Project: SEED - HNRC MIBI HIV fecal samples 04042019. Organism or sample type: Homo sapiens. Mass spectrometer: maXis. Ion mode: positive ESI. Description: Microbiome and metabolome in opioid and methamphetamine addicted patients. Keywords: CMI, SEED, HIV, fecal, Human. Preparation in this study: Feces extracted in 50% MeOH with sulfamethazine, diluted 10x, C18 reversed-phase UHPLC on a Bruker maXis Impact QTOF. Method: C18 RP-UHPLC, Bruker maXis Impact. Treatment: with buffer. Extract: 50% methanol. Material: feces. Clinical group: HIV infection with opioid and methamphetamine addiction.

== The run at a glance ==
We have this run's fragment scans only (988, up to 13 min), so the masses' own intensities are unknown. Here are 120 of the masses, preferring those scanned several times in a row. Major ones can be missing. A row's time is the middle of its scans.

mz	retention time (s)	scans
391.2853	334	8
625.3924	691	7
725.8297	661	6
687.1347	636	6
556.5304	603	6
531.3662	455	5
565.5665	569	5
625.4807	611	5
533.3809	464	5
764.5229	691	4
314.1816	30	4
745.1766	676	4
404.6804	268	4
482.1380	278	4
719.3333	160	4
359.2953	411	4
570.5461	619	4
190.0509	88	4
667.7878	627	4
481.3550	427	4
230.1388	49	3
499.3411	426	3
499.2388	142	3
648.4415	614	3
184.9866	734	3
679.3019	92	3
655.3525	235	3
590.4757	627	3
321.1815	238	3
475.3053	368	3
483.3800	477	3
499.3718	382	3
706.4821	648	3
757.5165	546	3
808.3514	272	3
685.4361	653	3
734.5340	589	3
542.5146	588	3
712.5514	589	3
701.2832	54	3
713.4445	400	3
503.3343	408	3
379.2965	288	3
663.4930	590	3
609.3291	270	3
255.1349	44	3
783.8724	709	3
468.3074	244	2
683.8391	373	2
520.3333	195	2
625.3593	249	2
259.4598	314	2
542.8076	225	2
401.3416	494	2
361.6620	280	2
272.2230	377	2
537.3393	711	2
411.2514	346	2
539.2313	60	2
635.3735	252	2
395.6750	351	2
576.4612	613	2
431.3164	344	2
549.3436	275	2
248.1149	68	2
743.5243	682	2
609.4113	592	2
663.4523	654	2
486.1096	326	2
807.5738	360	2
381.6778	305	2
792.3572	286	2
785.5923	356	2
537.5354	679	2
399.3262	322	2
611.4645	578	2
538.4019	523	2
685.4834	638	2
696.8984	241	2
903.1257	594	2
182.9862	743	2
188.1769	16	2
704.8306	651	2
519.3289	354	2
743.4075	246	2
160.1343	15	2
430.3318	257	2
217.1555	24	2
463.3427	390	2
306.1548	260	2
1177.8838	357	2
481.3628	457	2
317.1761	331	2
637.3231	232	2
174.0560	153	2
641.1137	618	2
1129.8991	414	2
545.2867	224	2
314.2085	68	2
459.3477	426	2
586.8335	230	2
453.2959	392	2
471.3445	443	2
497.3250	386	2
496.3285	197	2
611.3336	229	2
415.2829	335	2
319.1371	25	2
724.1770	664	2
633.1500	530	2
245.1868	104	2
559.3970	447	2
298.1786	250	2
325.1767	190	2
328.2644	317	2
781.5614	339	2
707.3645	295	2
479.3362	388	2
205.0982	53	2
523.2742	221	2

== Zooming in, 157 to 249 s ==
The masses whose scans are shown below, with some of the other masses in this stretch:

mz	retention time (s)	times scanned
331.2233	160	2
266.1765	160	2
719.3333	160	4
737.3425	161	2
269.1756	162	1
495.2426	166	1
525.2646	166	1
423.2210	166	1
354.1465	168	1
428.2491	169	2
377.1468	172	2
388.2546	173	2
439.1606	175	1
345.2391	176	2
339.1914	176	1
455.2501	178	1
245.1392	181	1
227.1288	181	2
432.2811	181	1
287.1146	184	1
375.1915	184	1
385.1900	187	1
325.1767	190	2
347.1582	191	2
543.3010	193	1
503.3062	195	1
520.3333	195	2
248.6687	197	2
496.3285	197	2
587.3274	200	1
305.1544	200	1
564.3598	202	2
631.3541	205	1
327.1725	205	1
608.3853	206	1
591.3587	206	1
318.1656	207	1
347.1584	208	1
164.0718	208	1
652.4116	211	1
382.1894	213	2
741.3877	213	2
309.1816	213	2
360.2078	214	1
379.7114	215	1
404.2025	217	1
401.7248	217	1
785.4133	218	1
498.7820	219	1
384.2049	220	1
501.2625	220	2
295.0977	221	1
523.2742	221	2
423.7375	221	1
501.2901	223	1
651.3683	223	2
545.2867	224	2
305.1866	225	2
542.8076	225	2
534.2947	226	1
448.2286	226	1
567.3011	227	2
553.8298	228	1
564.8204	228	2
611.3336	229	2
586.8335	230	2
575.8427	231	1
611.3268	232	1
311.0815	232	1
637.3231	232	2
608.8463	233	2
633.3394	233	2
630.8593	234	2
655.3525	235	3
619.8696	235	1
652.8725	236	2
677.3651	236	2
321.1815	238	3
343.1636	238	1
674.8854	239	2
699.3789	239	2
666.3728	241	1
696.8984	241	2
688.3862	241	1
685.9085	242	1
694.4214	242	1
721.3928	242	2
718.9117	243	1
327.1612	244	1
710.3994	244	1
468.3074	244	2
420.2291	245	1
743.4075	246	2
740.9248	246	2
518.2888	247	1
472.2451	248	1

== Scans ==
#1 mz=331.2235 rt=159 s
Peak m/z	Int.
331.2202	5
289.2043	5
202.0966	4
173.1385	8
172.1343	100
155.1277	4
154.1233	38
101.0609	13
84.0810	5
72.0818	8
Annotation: C16H31N2O5+; most likely C16H30N2O5 as [M+H]+. No structure assigned.
Assigned peaks: 289.2043 C15H29O5+; 172.1343 C9H18NO2+; 154.1233 C9H16NO+; 101.0609 C5H9O2+; 84.0810 C5H10N+; 72.0818 C4H10N+

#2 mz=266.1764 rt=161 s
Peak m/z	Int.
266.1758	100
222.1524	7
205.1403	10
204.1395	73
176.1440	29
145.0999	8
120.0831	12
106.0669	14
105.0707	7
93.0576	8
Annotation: Ion formula C15H24NO3+; adduct and structure open.
Assigned peaks: 266.1758 precursor; 222.1524 C13H20NO2+; 204.1395 C13H18NO+; 176.1440 C12H18N+; 120.0831 C8H10N+; 106.0669 C7H8N+; 105.0707 C8H9+

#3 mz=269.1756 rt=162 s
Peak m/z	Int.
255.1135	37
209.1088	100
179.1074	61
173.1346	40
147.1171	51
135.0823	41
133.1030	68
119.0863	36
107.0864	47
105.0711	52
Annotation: Ion formula C15H25O4+; adduct and structure open.
Assigned peaks: 179.1074 C11H15O2+; 173.1346 C13H17+; 147.1171 C11H15+; 135.0823 C9H11O+; 133.1030 C10H13+; 119.0863 C9H11+; 107.0864 C8H11+; 105.0711 C8H9+
Candidates for C15H24O4 [M+H]+, with the chance of each: Deoxydihydro-artemisinin, CC1CCC2C(C)C(O)OC3OC4(C)CCC1C32O4, p=6%; CC1CCC2C(C)COC3OC4(C)CCC1C32OO4, p=4%; something else, p=90%

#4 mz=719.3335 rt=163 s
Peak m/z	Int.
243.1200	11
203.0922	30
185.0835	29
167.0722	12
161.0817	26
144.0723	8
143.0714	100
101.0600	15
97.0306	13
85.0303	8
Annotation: Fragments with one fitting formula: 97.0306 C5H5O2+, 85.0303 C4H5O2+. Tentative formulas, best first: C39H51N4O5S2+, score 0.15. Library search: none.

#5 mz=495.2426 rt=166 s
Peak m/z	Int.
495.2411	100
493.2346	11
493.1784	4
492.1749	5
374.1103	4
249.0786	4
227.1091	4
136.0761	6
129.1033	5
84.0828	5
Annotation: Fragments with one fitting formula: 84.0828 C5H10N+. Commonly read as 84.0828 (lysine or pipecolate immonium), though other structures fit. No confident formula. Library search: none.

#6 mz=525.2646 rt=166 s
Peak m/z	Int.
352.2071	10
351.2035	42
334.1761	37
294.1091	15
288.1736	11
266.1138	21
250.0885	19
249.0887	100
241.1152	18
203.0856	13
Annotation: No confident formula. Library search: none.

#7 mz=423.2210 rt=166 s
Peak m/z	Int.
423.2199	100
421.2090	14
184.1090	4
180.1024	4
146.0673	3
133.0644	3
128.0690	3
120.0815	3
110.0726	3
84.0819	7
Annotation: Fragments with one fitting formula: 84.0819 C5H10N+. Commonly read as 84.0819 (lysine or pipecolate immonium), though other structures fit. No confident formula. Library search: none.

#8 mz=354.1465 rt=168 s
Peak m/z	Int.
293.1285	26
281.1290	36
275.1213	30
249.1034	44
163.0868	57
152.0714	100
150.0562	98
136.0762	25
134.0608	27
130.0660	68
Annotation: C19H20N3O4+; most likely C19H19N3O4 as [M+H]+. No structure assigned.
Assigned peaks: 293.1285 C18H17N2O2+; 281.1290 C17H17N2O2+; 275.1213 C18H15N2O+; 249.1034 C16H13N2O+; 163.0868 C9H11N2O+; 152.0714 C8H10NO2+; 150.0562 C8H8NO2+; 136.0762 C8H10NO+; 134.0608 C8H8NO+; 130.0660 C9H8N+
Candidates for C19H19N3O4 [M+H]+, with the chance of each: Cc1ncc(CO)c(C2NC(C(=O)O)Cc3c2[nH]c2ccccc32)c1O, p=46%; Cc1ncc(CO)c(C=NC(Cc2c[nH]c3ccccc23)C(=O)O)c1O, p=9%; O=C(O)C1=CC(=CC=NC(Cc2c[nH]c3ccccc23)C(=O)O)CCN1, p=3%; something else, p=42%

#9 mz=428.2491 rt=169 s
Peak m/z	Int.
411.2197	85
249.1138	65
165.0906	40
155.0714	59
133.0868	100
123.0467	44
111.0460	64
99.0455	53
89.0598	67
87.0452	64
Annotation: Ion formula C18H38NO10+; adduct and structure open.
Assigned peaks: 165.0906 C10H13O2+; 155.0714 C8H11O3+; 133.0868 C6H13O3+; 111.0460 C6H7O2+; 99.0455 C5H7O2+; 89.0598 C4H9O2+; 87.0452 C4H7O2+

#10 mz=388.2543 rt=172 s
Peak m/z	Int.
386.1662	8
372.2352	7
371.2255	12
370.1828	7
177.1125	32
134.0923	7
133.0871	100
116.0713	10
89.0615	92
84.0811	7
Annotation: Likely Octaethylene glycol, OCCOCCOCCOCCOCCOCCOCCOCCO (C16H34O9, [M+NH4]+).
Assigned peaks: 177.1125 C8H17O4+ from *CCOCCOCCOCCO; 133.0871 C6H13O3+ from *CCOCCOCCO; 89.0615 C4H9O2+ from *CCOCCO
Candidates for C16H34O9 [M+NH4]+, with the chance of each: Octaethylene glycol, OCCOCCOCCOCCOCCOCCOCCOCCO, p=81%; something else, p=19%

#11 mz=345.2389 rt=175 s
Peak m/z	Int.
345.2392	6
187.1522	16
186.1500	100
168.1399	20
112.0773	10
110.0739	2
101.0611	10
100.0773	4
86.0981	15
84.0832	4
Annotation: C17H33N2O5+; most likely C17H32N2O5 as [M+H]+. No structure assigned. Class: Carboxylic acids and derivatives.
Assigned peaks: 345.2392 precursor; 186.1500 C10H20NO2+; 168.1399 C10H18NO+; 112.0773 C6H10NO+; 101.0611 C5H9O2+; 86.0981 C5H12N+

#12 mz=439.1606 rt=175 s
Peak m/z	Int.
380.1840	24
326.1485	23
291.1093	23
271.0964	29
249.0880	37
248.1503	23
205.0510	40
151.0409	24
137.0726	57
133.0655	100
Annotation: Tentative formulas, best first: C15H28N4O9P+, score 0.11. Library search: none.

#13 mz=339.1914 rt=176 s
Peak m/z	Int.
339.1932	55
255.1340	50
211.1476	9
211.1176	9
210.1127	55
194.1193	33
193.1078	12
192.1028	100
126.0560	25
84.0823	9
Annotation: Tentative formulas, best first: C17H27N2O5+, score 0.70. The first would be C17H26N2O5 as [M+H]+. If C17H27N2O5+: fragment formulas: 255.1340 C12H19N2O4+, 210.1127 C11H16NO3+, 194.1193 C11H16NO2+, 192.1028 C11H14NO2+, 126.0560 C6H8NO2+, 84.0823 C5H10N+. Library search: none.

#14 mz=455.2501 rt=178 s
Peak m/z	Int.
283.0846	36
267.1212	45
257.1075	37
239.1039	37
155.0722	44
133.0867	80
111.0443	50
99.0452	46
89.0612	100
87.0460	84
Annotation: Fragments with one fitting formula: 89.0612 C4H9O2+, 87.0460 C4H7O2+. Commonly read as 89.0612 (polyethylene glycol unit), though other structures fit. No confident formula. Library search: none.

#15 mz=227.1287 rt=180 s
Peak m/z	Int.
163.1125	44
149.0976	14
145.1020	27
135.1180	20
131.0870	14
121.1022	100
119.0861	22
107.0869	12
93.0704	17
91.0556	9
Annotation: C12H19O4+; most likely C12H18O4 as [M+H]+. No structure assigned.
Assigned peaks: 163.1125 C11H15O+; 149.0976 C10H13O+; 145.1020 C11H13+; 135.1180 C10H15+; 131.0870 C10H11+; 121.1022 C9H13+; 119.0861 C9H11+; 107.0869 C8H11+; 93.0704 C7H9+; 91.0556 C7H7+
Candidates for C12H18O4 [M+H]+, with the chance of each: 12-hydroxyjasmonic acid, O=C(O)CC1CCC(=O)C1CC=CCCO, p=16%; 5-[4-(5-oxooxolan-2-yl)butyl]oxolan-2-one, O=C1CCC(CCCCC2CCC(=O)O2)O1, p=10%; 3-(2-oxo-1-oxaspiro[4.5]decan-4-yl)propanoic acid, O=C(O)CCC1CC(=O)OC12CCCCC2, p=3%; something else, p=71%

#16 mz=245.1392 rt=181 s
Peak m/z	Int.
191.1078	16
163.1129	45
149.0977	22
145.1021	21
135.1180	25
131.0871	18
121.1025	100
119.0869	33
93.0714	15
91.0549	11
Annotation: C12H21O5+; most likely C12H20O5 as [M+H]+. No structure assigned.
Assigned peaks: 191.1078 C12H15O2+; 163.1129 C11H15O+; 149.0977 C10H13O+; 145.1021 C11H13+; 135.1180 C10H15+; 131.0871 C10H11+; 121.1025 C9H13+; 119.0869 C9H11+; 93.0714 C7H9+; 91.0549 C7H7+

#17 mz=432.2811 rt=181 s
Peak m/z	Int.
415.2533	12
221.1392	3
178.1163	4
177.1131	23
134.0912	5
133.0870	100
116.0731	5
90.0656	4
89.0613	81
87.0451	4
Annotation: Likely Nonaethylene glycol, OCCOCCOCCOCCOCCOCCOCCOCCOCCO (C18H38O10, [M+NH4]+). Class: Organooxygen compounds.
Assigned peaks: 415.2533 C18H39O10+; 177.1131 C8H17O4+ from *CCOCCOCCOCCO; 133.0870 C6H13O3+ from *CCOCCOCCO; 89.0613 C4H9O2+ from *CCOCCO; 87.0451 C4H7O2+
Candidates for C18H38O10 [M+NH4]+, with the chance of each: Nonaethylene glycol, OCCOCCOCCOCCOCCOCCOCCOCCOCCO, p=86%; something else, p=14%

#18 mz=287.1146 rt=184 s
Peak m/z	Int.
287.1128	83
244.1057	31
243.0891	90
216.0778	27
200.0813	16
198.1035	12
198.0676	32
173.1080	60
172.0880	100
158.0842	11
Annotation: Likely 10-(2-hydroxyethyl)-7,8-dimethylbenzo[g]pteridine-2,4-dione, Cc1cc2nc3c(=O)[nH]c(=O)nc-3n(CCO)c2cc1C (C14H14N4O3, [M+H]+).
Assigned peaks: 287.1128 precursor; 243.0891 C12H11N4O2+; 216.0778 C11H10N3O2+; 200.0813 C11H10N3O+; 198.1035 C12H12N3+; 198.0676 C11H8N3O+; 173.1080 C11H13N2+; 172.0880 C10H10N3+
Candidates for C14H14N4O3 [M+H]+, with the chance of each: 10-(2-hydroxyethyl)-7,8-dimethylbenzo[g]pteridine-2,4-dione, Cc1cc2nc3c(=O)[nH]c(=O)nc-3n(CCO)c2cc1C, p=75%; something else, p=25%

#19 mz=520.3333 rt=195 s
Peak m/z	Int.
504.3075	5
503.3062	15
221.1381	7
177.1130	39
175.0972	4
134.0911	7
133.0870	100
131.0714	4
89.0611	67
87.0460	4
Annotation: [M+NH4]+ of undecaethylene glycol (C22H46O12); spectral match. OCCOCCOCCOCCOCCOCCOCCOCCOCCOCCOCCO.
Assigned peaks: 503.3062 C22H47O12+; 221.1381 C10H21O5+ from *CCOCCOCCOCCOCCO; 177.1130 C8H17O4+ from *CCOCCOCCOCCO; 175.0972 C8H15O4+; 133.0870 C6H13O3+ from *CCOCCOCCO; 131.0714 C6H11O3+; 89.0611 C4H9O2+ from *CCOCCO; 87.0460 C4H7O2+

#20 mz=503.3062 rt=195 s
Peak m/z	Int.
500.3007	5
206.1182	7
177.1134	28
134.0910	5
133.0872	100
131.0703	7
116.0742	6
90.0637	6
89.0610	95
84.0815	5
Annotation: Comes out with scan 19, and together they fit one molecule, C22H46O12, as [M+NH4]+ there and [M+H]+ here. So this ion is probably C22H47O12+.
Assigned peaks: 177.1134 C8H17O4+; 133.0872 C6H13O3+; 131.0703 C6H11O3+; 89.0610 C4H9O2+

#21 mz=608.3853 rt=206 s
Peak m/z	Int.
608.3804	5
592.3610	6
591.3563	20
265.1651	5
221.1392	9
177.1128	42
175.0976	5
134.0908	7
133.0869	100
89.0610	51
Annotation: Ion formula C26H58NO14+; adduct and structure open.
Assigned peaks: 265.1651 C12H25O6+; 221.1392 C10H21O5+; 177.1128 C8H17O4+; 175.0976 C8H15O4+; 133.0869 C6H13O3+; 89.0610 C4H9O2+

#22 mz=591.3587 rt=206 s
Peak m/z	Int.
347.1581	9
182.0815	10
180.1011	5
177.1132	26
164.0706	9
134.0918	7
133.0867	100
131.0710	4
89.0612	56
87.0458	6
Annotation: Formula C26H54O14, ion [M+H]+. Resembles HO-PEG13-OH (OCCOCCOCCOCCOCCOCCOCCOCCOCCOCCOCCOCCOCCO) but not peak for peak; possibly an isomer.
Assigned peaks: 177.1132 C8H17O4+; 133.0867 C6H13O3+; 131.0710 C6H11O3+; 89.0612 C4H9O2+; 87.0458 C4H7O2+

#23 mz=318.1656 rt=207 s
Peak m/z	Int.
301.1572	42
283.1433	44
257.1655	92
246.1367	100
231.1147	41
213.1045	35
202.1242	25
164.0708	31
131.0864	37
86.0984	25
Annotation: Fragments with one fitting formula: 86.0984 C5H12N+. Commonly read as 86.0984 (leucine or isoleucine immonium), though other structures fit. No confident formula. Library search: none.

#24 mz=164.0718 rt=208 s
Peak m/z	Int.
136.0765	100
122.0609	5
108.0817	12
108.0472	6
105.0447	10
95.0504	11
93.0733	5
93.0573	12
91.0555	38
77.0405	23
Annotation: Ion formula C9H10NO2+; adduct and structure open.
Assigned peaks: 136.0765 C8H10NO+; 122.0609 C7H8NO+; 108.0817 C7H10N+; 95.0504 C6H7O+; 91.0555 C7H7+; 77.0405 C6H5+

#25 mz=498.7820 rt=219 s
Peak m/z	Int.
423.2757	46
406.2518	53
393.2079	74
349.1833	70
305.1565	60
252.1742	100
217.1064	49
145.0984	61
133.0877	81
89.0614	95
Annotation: Fragments with one fitting formula: 89.0614 C4H9O2+. Commonly read as 89.0614 (polyethylene glycol unit), though other structures fit. No confident formula. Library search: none.

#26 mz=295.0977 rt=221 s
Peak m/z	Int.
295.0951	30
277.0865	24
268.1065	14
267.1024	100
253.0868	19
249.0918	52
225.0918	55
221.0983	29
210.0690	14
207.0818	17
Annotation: Ion formula C18H15O4+; adduct and structure open.
Assigned peaks: 277.0865 C18H13O3+; 267.1024 C17H15O3+; 253.0868 C16H13O3+; 249.0918 C17H13O2+; 225.0918 C15H13O2+; 221.0983 C16H13O+; 207.0818 C15H11O+

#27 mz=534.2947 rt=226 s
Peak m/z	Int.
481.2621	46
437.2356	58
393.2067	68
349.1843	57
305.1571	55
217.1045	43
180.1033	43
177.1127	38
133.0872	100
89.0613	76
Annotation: Fragments with one fitting formula: 89.0613 C4H9O2+. Commonly read as 89.0613 (polyethylene glycol unit), though other structures fit. No confident formula. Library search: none.

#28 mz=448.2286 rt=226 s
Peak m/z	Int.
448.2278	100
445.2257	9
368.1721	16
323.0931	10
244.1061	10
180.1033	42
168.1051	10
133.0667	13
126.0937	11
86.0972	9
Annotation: Fragments with one fitting formula: 126.0937 C7H12NO+, 86.0972 C5H12N+. Commonly read as 86.0972 (leucine or isoleucine immonium), though other structures fit. No confident formula. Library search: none.

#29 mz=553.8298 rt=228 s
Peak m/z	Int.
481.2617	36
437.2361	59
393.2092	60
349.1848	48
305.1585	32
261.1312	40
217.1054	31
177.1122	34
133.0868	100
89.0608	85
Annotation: Fragments with one fitting formula: 89.0608 C4H9O2+. Commonly read as 89.0608 (polyethylene glycol unit), though other structures fit. No confident formula. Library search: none.

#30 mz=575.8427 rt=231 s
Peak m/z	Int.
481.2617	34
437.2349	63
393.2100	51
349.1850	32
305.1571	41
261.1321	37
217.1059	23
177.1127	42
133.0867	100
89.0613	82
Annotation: Fragments with one fitting formula: 89.0613 C4H9O2+. Commonly read as 89.0613 (polyethylene glycol unit), though other structures fit. No confident formula. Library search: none.

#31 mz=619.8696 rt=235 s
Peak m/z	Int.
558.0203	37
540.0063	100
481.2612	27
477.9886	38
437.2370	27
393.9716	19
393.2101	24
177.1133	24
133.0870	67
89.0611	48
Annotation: Fragments with one fitting formula: 89.0611 C4H9O2+. Commonly read as 89.0611 (polyethylene glycol unit), though other structures fit. No confident formula. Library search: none.

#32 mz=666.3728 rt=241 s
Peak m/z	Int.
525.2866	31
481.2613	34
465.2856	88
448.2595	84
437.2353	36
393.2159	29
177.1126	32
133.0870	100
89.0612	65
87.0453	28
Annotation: Fragments with one fitting formula: 89.0612 C4H9O2+, 87.0453 C4H7O2+. Commonly read as 89.0612 (polyethylene glycol unit), though other structures fit. No confident formula. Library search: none.

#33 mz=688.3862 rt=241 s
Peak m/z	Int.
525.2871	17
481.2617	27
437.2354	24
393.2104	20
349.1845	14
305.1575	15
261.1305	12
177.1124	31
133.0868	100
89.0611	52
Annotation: Fragments with one fitting formula: 89.0611 C4H9O2+. Commonly read as 89.0611 (polyethylene glycol unit), though other structures fit. No confident formula. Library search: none.

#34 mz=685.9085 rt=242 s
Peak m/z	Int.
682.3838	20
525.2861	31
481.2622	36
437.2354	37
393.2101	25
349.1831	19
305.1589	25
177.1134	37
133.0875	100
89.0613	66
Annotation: Fragments with one fitting formula: 89.0613 C4H9O2+. Commonly read as 89.0613 (polyethylene glycol unit), though other structures fit. No confident formula. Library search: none.

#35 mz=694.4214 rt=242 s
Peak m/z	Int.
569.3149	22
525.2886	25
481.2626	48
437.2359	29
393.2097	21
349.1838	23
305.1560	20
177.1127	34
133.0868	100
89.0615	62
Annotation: Fragments with one fitting formula: 89.0615 C4H9O2+. Commonly read as 89.0615 (polyethylene glycol unit), though other structures fit. No confident formula. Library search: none.

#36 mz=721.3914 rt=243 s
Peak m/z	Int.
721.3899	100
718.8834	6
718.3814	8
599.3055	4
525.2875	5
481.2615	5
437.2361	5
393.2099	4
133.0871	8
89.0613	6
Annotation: Fragments with one fitting formula: 89.0613 C4H9O2+. Commonly read as 89.0613 (polyethylene glycol unit), though other structures fit. No confident formula. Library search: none.

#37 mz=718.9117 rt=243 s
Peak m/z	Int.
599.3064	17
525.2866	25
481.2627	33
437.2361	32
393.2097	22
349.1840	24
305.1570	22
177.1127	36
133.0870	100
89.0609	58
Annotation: Fragments with one fitting formula: 89.0609 C4H9O2+. Commonly read as 89.0609 (polyethylene glycol unit), though other structures fit. No confident formula. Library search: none.

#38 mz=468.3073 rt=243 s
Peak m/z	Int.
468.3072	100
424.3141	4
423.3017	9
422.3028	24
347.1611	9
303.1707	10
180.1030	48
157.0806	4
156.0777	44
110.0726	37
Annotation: Best ion formula, uncertain: C24H42N3O6+.
Assigned peaks: 468.3072 precursor; 422.3028 C23H40N3O4+; 180.1030 C10H14NO2+; 156.0777 C6H10N3O2+; 110.0726 C5H8N3+

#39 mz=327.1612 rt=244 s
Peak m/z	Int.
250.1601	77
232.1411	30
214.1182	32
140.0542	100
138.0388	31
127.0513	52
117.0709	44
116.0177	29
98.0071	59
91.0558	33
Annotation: Fragments with one fitting formula: 117.0709 C9H9+. No confident formula. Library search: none.

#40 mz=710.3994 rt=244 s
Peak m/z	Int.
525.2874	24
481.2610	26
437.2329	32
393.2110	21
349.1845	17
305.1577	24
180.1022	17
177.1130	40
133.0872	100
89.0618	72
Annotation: Fragments with one fitting formula: 89.0618 C4H9O2+. Commonly read as 89.0618 (polyethylene glycol unit), though other structures fit. No confident formula. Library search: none.

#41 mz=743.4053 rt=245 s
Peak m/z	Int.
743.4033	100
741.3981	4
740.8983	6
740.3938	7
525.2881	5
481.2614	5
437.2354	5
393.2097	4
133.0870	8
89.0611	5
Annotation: Fragments with one fitting formula: 89.0611 C4H9O2+. Commonly read as 89.0611 (polyethylene glycol unit), though other structures fit. No confident formula. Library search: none.

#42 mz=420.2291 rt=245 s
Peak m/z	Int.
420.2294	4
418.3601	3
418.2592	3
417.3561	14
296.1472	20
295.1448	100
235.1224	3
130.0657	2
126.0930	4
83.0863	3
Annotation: C25H30N3O3+; most likely C25H29N3O3 as [M+H]+. No structure assigned. A better scan would help confirm this.
Assigned peaks: 420.2294 precursor; 295.1448 C18H19N2O2+; 126.0930 C7H12NO+

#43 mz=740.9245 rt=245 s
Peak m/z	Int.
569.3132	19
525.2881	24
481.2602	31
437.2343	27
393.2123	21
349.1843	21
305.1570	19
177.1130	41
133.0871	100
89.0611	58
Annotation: Fragments with one fitting formula: 89.0611 C4H9O2+. Commonly read as 89.0611 (polyethylene glycol unit), though other structures fit. No confident formula. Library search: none.

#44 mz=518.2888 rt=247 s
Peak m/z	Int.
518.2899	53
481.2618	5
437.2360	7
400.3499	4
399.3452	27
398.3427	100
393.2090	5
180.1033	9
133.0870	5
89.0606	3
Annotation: Best ion formula, uncertain: C27H45NNaO5S+. Another ion of the same compound would help confirm this.
Assigned peaks: 518.2899 precursor; 398.3427 C25H45NNaO+; 180.1033 C10H14NO2+

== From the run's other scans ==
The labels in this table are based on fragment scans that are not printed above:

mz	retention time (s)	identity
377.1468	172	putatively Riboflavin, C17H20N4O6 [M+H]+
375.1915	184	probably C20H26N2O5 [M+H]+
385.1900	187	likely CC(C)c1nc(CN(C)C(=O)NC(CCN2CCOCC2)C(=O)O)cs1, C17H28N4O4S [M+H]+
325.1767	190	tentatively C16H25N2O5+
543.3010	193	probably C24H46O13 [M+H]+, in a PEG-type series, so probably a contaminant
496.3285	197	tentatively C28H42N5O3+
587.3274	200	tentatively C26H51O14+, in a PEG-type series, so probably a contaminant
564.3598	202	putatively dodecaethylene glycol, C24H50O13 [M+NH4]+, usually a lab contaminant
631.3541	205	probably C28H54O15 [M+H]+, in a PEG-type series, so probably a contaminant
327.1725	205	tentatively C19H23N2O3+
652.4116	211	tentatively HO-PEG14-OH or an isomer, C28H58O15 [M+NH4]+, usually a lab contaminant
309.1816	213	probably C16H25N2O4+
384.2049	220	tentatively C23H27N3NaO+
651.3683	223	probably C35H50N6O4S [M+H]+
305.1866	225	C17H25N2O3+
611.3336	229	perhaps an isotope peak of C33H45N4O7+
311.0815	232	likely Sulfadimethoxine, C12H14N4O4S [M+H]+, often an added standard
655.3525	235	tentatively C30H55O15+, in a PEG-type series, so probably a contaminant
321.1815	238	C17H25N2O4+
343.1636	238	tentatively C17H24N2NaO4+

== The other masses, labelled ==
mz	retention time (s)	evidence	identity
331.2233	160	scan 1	probably C16H30N2O5 [M+H]+
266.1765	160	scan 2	C15H24NO3+
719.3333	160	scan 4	unassigned
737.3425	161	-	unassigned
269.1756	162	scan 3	C15H25O4+
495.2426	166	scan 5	unassigned
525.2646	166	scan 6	unassigned
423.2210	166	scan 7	unassigned
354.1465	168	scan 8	probably C19H19N3O4 [M+H]+
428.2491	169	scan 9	C18H38NO10+
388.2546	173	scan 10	likely Octaethylene glycol, C16H34O9 [M+NH4]+, usually a lab contaminant
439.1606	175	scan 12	unassigned
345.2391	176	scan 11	probably C17H32N2O5 [M+H]+
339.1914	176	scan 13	unassigned
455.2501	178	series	likely an ethoxylated polymer, one of a series 44.026 Da apart in neutral mass
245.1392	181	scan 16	probably C12H20O5 [M+H]+
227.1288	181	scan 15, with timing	probably [M+H-H2O]+ of the molecule that gives 245.1392 (C12H20O5)
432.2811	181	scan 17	likely Nonaethylene glycol, C18H38O10 [M+NH4]+, usually a lab contaminant
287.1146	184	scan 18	likely 10-(2-hydroxyethyl)-7,8-dimethylbenzo[g]pteridine-2,4-dione, C14H14N4O3 [M+H]+
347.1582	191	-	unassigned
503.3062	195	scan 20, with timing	probably [M+H]+ of the molecule that gives 520.3333 (putatively undecaethylene glycol), usually a lab contaminant
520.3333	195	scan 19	putatively undecaethylene glycol, C22H46O12 [M+NH4]+, usually a lab contaminant
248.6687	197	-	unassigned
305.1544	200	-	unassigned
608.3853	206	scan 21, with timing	probably [M+NH4]+ of the molecule that gives 591.3587 (tentatively HO-PEG13-OH or an isomer), usually a lab contaminant
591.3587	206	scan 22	tentatively HO-PEG13-OH or an isomer, C26H54O14 [M+H]+, usually a lab contaminant
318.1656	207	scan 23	unassigned
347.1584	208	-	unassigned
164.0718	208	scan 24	C9H10NO2+
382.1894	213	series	likely an ethoxylated polymer, one of a series 44.026 Da apart in neutral mass
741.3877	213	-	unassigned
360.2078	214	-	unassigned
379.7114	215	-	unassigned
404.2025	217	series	likely an ethoxylated polymer, one of a series 44.026 Da apart in neutral mass
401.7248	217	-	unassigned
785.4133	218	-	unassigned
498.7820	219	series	likely an ethoxylated polymer, one of a series 44.026 Da apart in neutral mass
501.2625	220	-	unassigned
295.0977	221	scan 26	C18H15O4+
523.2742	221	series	likely an ethoxylated polymer, one of a series 44.026 Da apart in neutral mass
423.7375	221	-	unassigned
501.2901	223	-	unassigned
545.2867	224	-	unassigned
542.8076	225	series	likely an ethoxylated polymer, one of a series 44.026 Da apart in neutral mass
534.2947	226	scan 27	unassigned
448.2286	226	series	likely an ethoxylated polymer, one of a series 44.026 Da apart in neutral mass
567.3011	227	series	likely an ethoxylated polymer, one of a series 44.026 Da apart in neutral mass
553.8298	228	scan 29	unassigned
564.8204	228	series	likely an ethoxylated polymer, one of a series 44.026 Da apart in neutral mass
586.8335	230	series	likely an ethoxylated polymer, one of a series 44.026 Da apart in neutral mass
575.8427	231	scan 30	unassigned
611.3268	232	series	likely an ethoxylated polymer, one of a series 44.026 Da apart in neutral mass
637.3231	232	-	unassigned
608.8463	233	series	likely an ethoxylated polymer, one of a series 44.026 Da apart in neutral mass
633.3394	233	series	likely an ethoxylated polymer, one of a series 44.026 Da apart in neutral mass
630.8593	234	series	likely an ethoxylated polymer, one of a series 44.026 Da apart in neutral mass
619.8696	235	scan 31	unassigned
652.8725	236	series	likely an ethoxylated polymer, one of a series 44.026 Da apart in neutral mass
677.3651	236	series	likely an ethoxylated polymer, one of a series 44.026 Da apart in neutral mass
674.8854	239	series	likely an ethoxylated polymer, one of a series 44.026 Da apart in neutral mass
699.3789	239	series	likely an ethoxylated polymer, one of a series 44.026 Da apart in neutral mass
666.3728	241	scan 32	unassigned
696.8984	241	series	likely an ethoxylated polymer, one of a series 44.026 Da apart in neutral mass
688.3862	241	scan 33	unassigned
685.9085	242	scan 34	unassigned
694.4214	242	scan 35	unassigned
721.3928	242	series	likely an ethoxylated polymer, one of a series 44.026 Da apart in neutral mass
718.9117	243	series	likely an ethoxylated polymer, one of a series 44.026 Da apart in neutral mass
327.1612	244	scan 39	unassigned
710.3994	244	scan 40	unassigned
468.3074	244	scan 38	tentatively C24H42N3O6+
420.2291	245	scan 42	probably C25H29N3O3 [M+H]+
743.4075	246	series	likely an ethoxylated polymer, one of a series 44.026 Da apart in neutral mass
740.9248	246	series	likely an ethoxylated polymer, one of a series 44.026 Da apart in neutral mass
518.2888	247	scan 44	tentatively C27H45NNaO5S+
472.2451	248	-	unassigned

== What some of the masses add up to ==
- At 181 s, 2 masses probably come from one molecule, C12H20O5: 245.1392 [M+H]+ and 227.1288 [M+H-H2O]+.
- At 195 s, 2 masses probably come from one molecule, putatively undecaethylene glycol (C22H46O12), usually a lab contaminant: 520.3333 [M+NH4]+ and 503.3062 [M+H]+.
- At 206 s, 2 masses probably come from one molecule, tentatively HO-PEG13-OH or an isomer (C26H54O14), usually a lab contaminant: 591.3587 [M+H]+ and 608.3853 [M+NH4]+.